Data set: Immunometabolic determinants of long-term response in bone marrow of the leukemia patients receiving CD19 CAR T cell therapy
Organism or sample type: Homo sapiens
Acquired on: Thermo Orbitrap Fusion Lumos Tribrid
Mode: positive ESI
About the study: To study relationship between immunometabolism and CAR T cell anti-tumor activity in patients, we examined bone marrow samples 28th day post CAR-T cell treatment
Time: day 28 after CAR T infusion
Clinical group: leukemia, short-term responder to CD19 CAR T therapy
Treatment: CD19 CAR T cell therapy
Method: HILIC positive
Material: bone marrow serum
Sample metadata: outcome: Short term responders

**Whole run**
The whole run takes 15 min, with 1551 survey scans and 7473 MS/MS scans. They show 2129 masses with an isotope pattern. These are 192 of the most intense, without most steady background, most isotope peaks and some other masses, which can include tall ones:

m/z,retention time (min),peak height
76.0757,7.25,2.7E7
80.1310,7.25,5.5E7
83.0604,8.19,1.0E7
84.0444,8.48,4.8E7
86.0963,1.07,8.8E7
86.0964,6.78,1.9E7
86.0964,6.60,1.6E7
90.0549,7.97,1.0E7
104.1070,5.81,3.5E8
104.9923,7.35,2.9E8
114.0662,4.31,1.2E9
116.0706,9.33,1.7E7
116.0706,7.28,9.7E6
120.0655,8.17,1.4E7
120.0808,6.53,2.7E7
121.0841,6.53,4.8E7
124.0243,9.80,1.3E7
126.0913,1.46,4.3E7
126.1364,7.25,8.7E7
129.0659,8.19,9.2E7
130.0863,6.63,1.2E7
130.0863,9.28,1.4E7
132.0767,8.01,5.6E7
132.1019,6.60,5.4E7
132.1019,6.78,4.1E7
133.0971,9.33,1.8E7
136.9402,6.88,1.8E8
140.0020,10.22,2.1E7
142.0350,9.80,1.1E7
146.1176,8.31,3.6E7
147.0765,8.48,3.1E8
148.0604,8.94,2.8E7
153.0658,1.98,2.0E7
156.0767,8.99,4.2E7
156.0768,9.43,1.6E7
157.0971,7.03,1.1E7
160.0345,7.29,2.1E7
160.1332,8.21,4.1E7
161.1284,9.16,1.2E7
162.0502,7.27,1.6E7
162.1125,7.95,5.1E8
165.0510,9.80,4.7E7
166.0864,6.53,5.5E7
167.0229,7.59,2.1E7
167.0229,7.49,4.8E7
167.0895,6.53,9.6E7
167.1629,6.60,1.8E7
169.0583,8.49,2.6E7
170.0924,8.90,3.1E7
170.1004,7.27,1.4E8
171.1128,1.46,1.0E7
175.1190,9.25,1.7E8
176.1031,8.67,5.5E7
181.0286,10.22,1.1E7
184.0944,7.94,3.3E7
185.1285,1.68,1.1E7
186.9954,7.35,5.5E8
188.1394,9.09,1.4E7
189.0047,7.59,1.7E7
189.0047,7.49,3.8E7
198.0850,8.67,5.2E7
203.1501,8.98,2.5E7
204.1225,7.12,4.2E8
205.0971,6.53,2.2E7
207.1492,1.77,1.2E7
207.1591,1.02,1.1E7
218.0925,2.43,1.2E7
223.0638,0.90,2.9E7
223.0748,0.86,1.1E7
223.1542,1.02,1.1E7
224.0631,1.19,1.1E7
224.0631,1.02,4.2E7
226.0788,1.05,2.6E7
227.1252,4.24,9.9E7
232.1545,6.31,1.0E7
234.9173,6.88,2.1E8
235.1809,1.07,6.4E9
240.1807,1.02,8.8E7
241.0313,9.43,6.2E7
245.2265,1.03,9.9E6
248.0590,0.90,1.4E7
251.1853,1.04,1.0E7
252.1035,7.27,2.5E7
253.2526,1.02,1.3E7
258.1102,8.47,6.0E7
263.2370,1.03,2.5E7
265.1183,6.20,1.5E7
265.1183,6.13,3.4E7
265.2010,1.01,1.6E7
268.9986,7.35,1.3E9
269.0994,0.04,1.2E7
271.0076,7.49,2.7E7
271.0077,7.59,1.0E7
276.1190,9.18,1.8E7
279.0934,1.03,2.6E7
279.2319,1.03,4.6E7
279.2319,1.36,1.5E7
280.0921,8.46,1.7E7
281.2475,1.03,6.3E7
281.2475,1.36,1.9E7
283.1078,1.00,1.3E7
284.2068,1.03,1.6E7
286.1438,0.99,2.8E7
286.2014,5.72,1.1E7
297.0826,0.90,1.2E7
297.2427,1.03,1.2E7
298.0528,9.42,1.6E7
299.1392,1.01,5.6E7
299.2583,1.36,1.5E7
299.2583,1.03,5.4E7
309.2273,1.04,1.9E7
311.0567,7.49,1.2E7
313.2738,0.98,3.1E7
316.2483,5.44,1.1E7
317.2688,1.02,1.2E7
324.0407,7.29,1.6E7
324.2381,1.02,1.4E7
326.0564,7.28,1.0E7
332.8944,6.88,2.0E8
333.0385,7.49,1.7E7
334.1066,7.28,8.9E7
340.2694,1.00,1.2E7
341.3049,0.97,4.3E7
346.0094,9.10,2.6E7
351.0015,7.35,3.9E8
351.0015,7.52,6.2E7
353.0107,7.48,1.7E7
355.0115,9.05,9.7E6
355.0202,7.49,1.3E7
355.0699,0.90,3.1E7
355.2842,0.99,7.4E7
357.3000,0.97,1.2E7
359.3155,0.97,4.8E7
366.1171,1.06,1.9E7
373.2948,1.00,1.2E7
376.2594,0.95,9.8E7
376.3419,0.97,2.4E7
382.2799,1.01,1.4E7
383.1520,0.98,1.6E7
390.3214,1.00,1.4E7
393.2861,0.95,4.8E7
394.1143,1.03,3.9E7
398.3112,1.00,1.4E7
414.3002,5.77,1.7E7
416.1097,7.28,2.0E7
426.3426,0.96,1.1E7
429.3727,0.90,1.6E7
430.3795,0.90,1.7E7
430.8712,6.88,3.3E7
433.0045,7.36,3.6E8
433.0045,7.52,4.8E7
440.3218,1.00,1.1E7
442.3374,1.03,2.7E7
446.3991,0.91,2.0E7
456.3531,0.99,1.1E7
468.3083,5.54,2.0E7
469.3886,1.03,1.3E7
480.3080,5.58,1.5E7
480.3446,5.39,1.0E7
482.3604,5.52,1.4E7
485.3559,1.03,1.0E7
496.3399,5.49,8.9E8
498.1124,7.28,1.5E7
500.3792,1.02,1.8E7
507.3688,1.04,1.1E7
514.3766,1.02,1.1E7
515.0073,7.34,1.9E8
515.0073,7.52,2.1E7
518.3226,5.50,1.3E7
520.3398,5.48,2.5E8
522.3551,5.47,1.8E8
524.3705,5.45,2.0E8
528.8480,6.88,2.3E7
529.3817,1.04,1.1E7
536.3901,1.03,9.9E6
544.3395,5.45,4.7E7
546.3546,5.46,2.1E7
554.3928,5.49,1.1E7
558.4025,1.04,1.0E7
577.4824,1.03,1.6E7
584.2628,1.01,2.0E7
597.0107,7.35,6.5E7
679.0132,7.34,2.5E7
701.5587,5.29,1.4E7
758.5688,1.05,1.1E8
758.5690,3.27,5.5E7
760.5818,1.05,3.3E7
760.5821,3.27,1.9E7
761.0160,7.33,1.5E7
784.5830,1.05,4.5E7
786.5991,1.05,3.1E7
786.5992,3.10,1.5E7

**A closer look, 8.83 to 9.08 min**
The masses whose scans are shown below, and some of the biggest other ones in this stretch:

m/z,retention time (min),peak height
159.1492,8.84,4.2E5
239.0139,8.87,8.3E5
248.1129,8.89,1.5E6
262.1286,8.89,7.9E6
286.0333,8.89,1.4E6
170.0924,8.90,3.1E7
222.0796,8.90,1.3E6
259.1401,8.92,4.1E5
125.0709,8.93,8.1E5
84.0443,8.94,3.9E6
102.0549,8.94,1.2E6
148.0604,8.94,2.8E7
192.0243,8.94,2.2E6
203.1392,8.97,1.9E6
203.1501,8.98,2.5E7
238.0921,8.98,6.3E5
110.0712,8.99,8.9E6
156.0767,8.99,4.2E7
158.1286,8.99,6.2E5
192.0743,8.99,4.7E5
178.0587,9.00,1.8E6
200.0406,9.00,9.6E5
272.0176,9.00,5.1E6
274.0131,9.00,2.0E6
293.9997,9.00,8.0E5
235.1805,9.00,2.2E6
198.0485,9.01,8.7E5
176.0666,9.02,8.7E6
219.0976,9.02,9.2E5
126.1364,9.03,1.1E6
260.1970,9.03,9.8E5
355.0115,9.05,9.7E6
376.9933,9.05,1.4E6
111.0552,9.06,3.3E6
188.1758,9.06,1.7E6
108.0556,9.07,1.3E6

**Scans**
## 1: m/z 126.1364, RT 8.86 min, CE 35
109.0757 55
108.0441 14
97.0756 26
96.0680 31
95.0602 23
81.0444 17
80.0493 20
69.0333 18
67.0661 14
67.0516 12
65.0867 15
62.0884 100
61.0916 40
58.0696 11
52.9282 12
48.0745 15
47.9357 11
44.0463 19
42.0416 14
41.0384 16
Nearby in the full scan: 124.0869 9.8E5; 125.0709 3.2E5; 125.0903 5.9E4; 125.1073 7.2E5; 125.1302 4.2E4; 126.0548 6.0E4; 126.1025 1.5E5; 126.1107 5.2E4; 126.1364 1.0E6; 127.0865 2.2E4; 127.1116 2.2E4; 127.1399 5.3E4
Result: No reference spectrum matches. No formula scored well.

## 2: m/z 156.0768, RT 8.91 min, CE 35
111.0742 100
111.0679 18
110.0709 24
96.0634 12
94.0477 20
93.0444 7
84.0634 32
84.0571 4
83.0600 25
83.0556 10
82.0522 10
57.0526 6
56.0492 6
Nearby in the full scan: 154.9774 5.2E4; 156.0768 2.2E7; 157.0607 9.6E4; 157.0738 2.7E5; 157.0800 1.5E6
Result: The ion is C6H10N3O2+. Much of the strong signal is not assigned to this ion.

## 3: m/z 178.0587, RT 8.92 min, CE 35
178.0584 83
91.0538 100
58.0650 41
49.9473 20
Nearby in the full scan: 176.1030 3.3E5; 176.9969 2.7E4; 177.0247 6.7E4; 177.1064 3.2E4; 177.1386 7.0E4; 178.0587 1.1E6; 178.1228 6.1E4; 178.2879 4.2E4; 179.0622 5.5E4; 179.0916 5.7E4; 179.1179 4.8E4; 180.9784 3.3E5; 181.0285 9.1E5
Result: Appears at about the same time as scan 2, and the two masses fit one molecule, C6H9N3O2, as [M+H]+ there and [M+Na]+ here. That would make the ion C6H9N3NaO2+.

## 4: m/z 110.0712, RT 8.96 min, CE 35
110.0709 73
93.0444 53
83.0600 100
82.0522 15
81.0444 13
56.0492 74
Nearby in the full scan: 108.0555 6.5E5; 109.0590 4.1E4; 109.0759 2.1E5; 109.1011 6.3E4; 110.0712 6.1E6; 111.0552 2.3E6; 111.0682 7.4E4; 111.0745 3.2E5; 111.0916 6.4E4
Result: Elutes with scan 2, whose fragments include this mass, so it may be a piece broken off in the ion source. From this scan alone: The ion is C5H8N3+. May be an in-source fragment.
Assigned peaks: 56.0492: C3H6N+ (C2H2N2 lost); 81.0444: C4H5N2+ (CH3N lost); 83.0600: C4H7N2+ (HCN lost); 93.0444: C5H5N2+ (NH3 lost); 110.0709: C5H8N3+ precursor

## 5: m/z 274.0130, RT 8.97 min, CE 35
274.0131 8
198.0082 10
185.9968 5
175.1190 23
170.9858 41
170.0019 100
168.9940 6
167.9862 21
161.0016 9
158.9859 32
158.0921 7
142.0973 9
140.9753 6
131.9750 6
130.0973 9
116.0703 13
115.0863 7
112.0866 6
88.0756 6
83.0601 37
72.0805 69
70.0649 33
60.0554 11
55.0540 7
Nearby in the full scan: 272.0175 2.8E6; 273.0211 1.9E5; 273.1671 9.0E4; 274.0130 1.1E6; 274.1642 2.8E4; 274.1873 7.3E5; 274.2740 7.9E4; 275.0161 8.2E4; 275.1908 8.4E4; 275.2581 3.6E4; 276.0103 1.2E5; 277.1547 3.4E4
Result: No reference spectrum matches. No formula scored well. Fragments with one fitting formula: 83.0601 C4H7N2+, 72.0805 C4H10N+, 70.0649 C4H8N+, 55.0540 C4H7+. Possible markers: 70.0649 (proline immonium).

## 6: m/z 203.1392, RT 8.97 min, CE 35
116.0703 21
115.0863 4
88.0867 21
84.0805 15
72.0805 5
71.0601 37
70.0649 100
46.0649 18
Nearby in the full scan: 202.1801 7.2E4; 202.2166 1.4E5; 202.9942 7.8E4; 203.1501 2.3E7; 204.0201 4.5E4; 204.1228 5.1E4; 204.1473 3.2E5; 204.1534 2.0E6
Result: C9H19N2O3+; most likely C9H18N2O3 as [M+H]+. No structure assigned. The spectrum may be mixed.
Assigned peaks: 46.0649: C2H8N+ (C7H11NO3 lost); 70.0649: C4H8N+ (C5H11NO3 lost); 71.0601: C3H7N2+ (C6H12O3 lost); 72.0805: C4H10N+ (C5H9NO3 lost); 84.0805: C5H10N+ (C4H9NO3 lost); 115.0863: C5H11N2O+ (C4H8O2 lost); 116.0703: C5H10NO2+ (C4H9NO lost)

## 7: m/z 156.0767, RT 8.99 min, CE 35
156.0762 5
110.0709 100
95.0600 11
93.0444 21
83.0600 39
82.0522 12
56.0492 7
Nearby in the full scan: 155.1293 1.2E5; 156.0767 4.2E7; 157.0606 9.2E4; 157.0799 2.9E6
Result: Putatively histidine (C6H9N3O2, [M+H]+): NC(Cc1cnc[nH]1)C(=O)O.
Assigned peaks: 56.0492: C3H6N+ (C3H4N2O2 lost); 83.0600: C4H7N2+ (piece *Cc1cnc[nH]1); 93.0444: C5H5N2+ (CH5NO2 lost); 95.0600: C5H7N2+ (CH3NO2 lost); 110.0709: C5H8N3+ histidine immonium; 156.0762: C6H10N3O2+ precursor

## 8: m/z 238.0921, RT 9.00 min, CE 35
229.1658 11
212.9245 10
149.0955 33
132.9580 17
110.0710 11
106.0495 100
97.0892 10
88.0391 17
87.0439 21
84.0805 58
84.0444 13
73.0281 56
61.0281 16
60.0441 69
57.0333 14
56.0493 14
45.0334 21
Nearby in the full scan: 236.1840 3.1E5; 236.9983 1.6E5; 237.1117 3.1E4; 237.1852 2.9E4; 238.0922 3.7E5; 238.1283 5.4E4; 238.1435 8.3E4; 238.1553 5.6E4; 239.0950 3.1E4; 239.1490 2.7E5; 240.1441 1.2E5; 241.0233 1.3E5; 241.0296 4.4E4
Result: The ion is C8H16NO7+.
Assigned peaks: 45.0334: C2H5O+ (C6H11NO6 lost); 56.0493: C3H6N+ (C5H10O7 lost); 57.0333: C3H5O+ (C5H11NO6 lost); 60.0441: C2H6NO+ (C6H10O6 lost); 61.0281: C2H5O2+ (C6H11NO5 lost); 73.0281: C3H5O2+ (C5H11NO5 lost); 84.0444: C4H6NO+ (C4H10O6 lost); 84.0805: C5H10N+ (C3H6O7 lost); 87.0439: C4H7O2+ (C4H9NO5 lost); 88.0391: C3H6NO2+ (C5H10O5 lost); 106.0495: C3H8NO3+ (C5H8O4 lost)

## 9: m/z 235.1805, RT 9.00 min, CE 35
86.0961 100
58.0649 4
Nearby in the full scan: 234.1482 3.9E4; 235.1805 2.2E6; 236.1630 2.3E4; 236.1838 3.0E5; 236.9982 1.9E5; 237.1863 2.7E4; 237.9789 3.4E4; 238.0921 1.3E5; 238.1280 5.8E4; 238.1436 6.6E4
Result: C14H23N2O+; most likely C14H22N2O as [M+H]+. No structure assigned.
Assigned peaks: 58.0649: C3H8N+ (C11H15NO lost); 86.0961: C5H12N+ (C9H11NO lost)

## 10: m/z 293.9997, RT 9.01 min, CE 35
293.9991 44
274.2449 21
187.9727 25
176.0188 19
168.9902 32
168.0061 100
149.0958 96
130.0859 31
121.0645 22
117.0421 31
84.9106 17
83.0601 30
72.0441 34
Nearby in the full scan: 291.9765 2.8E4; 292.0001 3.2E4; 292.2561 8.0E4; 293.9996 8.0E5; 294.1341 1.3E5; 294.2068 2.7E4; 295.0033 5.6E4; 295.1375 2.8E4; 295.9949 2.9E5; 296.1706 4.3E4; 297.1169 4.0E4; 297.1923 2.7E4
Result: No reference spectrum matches. No formula scored well. Fragments with one fitting formula: 83.0601 C4H7N2+, 72.0441 C3H6NO+.

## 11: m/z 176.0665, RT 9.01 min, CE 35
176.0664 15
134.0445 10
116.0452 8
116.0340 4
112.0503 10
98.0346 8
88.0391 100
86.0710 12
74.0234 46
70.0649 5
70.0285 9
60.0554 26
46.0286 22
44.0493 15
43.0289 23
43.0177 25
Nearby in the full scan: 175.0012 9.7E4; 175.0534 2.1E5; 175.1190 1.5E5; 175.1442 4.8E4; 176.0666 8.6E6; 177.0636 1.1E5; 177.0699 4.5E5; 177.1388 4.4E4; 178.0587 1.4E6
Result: [M+H]+ of Guanidinosuccinate (C5H9N3O4); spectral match. N=C(N)NC(CC(=O)O)C(=O)O.
Assigned peaks: 43.0177: C2H3O+ (C3H7N3O3 lost); 44.0493: C2H6N+ (C3H4N2O4 lost); 46.0286: CH4NO+ (C4H6N2O3 lost); 70.0285: C3H4NO+ (C2H6N2O3 lost); 70.0649: C4H8N+ (CH2N2O4 lost); 74.0234: C2H4NO2+ (C3H6N2O2 lost); 86.0710: C3H8N3+ (C2H2O4 lost); 88.0391: C3H6NO2+ (C2H4N2O2 lost); 98.0346: C3H4N3O+ (C2H6O3 lost); 112.0503: C4H6N3O+ (CH2O2 + H2O lost); 116.0452: C3H6N3O2+ (C2H4O2 lost); 134.0445: C4H8NO4+ (CH2N2 lost); 176.0664: C5H10N3O4+ precursor

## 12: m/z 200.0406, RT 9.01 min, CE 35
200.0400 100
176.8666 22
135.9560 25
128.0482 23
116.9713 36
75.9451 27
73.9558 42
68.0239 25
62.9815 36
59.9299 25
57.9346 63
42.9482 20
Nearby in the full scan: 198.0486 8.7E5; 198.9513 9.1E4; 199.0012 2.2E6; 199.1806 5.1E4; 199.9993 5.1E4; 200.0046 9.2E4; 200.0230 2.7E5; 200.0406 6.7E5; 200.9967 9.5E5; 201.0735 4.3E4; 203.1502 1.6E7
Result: Appears at about the same time as scan 7, and together they fit one molecule, C6H9N3O2, as [M+H]+ there and [M+2Na-H]+ here. From this scan alone: Likely inorganic or metal-containing ion.

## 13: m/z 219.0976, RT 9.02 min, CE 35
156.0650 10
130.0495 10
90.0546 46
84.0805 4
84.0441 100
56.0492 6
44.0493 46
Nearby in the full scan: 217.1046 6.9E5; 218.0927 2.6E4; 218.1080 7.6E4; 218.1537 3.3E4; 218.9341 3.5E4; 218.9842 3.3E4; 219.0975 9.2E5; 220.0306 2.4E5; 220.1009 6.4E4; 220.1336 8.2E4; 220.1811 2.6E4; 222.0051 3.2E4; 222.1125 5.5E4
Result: [M+H]+ of Gamma-Glutamylalanine (C8H14N2O5); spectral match. CC(NC(=O)CCC(N)C(=O)O)C(=O)O.
Assigned peaks: 44.0493: C2H6N+ (C6H9NO5 lost); 56.0492: C3H6N+ (C5H9NO5 lost); 84.0441: C4H6NO+ (C4H9NO4 lost); 84.0805: C5H10N+ (C3H5NO5 lost); 90.0546: C3H8NO2+ (C5H7NO3 lost); 130.0495: C5H8NO3+ (C3H7NO2 lost); 156.0650: C7H10NO3+ (CH5NO2 lost)

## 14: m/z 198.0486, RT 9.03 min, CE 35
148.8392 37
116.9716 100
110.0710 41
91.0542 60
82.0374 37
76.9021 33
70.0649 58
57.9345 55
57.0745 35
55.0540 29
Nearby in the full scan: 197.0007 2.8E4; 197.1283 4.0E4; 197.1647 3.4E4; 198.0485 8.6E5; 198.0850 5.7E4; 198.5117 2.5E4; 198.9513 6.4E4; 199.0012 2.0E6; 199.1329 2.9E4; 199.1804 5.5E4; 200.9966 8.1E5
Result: Elutes with scan 11, and the two masses fit one molecule, C5H9N3O4, as [M+H]+ there and [M+Na]+ here. That would make the ion C5H9N3NaO4+.

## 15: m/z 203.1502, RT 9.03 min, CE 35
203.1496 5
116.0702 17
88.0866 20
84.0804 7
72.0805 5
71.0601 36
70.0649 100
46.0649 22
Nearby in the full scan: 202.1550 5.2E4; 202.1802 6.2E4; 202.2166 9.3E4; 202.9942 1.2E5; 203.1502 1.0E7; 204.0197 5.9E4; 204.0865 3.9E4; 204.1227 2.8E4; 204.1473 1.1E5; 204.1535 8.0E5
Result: C8H19N4O2+; most likely C8H18N4O2 as [M+H]+. No structure assigned.
Assigned peaks: 46.0649: C2H8N+ (C6H11N3O2 lost); 70.0649: C4H8N+ (C4H11N3O2 lost); 71.0601: C3H7N2+ (C5H12N2O2 lost); 72.0805: C4H10N+ (C4H9N3O2 lost); 84.0804: C5H10N+ (C3H9N3O2 lost); 88.0866: C3H10N3+ (C5H9NO2 lost); 116.0702: C5H10NO2+ (C3H9N3 lost); 203.1496: C8H19N4O2+ precursor

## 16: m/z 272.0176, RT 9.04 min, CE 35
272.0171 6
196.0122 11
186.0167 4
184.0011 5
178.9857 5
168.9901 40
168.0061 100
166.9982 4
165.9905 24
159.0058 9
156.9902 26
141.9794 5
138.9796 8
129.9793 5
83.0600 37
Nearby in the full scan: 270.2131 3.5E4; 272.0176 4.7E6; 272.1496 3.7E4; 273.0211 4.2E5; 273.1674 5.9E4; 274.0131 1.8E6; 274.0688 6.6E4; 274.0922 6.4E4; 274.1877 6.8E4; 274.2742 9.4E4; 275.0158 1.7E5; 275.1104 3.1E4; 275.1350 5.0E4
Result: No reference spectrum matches. No formula scored well.

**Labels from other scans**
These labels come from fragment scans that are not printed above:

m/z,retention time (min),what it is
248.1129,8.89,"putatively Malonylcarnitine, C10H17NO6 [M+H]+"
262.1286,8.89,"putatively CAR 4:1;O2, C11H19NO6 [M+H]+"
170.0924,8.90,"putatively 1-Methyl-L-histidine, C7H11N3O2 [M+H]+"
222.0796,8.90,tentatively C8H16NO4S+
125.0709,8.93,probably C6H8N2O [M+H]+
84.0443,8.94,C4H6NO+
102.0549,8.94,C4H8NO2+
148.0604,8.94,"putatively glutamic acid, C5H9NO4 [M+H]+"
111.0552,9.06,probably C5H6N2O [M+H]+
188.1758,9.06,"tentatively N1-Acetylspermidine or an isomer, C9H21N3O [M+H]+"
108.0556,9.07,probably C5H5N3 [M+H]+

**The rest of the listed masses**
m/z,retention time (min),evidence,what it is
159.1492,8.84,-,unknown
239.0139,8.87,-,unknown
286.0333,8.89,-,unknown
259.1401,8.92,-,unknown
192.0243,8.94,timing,probably [M+2Na-H]+ of the molecule that gives 148.0604 (putatively glutamic acid)
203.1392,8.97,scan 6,probably C9H18N2O3 [M+H]+ (the spectrum may be mixed)
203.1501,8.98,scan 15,probably C8H18N4O2 [M+H]+
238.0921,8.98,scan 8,C8H16NO7+
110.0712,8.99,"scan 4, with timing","C5H8N3+, probably an in-source fragment of the molecule that gives 156.0767 (putatively histidine)"
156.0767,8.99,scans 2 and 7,"putatively histidine, C6H9N3O2 [M+H]+"
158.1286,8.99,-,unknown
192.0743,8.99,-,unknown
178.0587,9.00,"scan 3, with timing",probably [M+Na]+ of the molecule that gives 156.0767 (putatively histidine)
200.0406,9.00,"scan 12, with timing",probably [M+2Na-H]+ of the molecule that gives 156.0767 (putatively histidine)
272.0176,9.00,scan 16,unknown
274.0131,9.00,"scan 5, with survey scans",probably an isotope peak of 272.0176
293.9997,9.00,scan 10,unknown
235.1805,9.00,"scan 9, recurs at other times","probably C14H22N2O [M+H]+ (perhaps background, or a peak's tail)"
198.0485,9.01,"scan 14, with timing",probably [M+Na]+ of the molecule that gives 176.0666 (putatively Guanidinosuccinate)
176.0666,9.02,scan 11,"putatively Guanidinosuccinate, C5H9N3O4 [M+H]+"
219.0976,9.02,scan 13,"putatively Gamma-Glutamylalanine, C8H14N2O5 [M+H]+"
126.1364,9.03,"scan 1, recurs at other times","unknown (perhaps background, or a peak's tail)"
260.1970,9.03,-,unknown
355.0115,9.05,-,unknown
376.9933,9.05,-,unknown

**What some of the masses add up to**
- At 8.94 min, 2 masses probably come from one molecule, putatively glutamic acid (C5H9NO4): 148.0604 [M+H]+ and 192.0243 [M+2Na-H]+.
- At 8.99 min, 4 masses probably come from one molecule, putatively histidine (C6H9N3O2): 156.0767 [M+H]+, 178.0587 [M+Na]+, 200.0406 [M+2Na-H]+ and 110.0712 fragment.
- At 9.02 min, 2 masses probably come from one molecule, putatively Guanidinosuccinate (C5H9N3O4): 176.0666 [M+H]+ and 198.0485 [M+Na]+.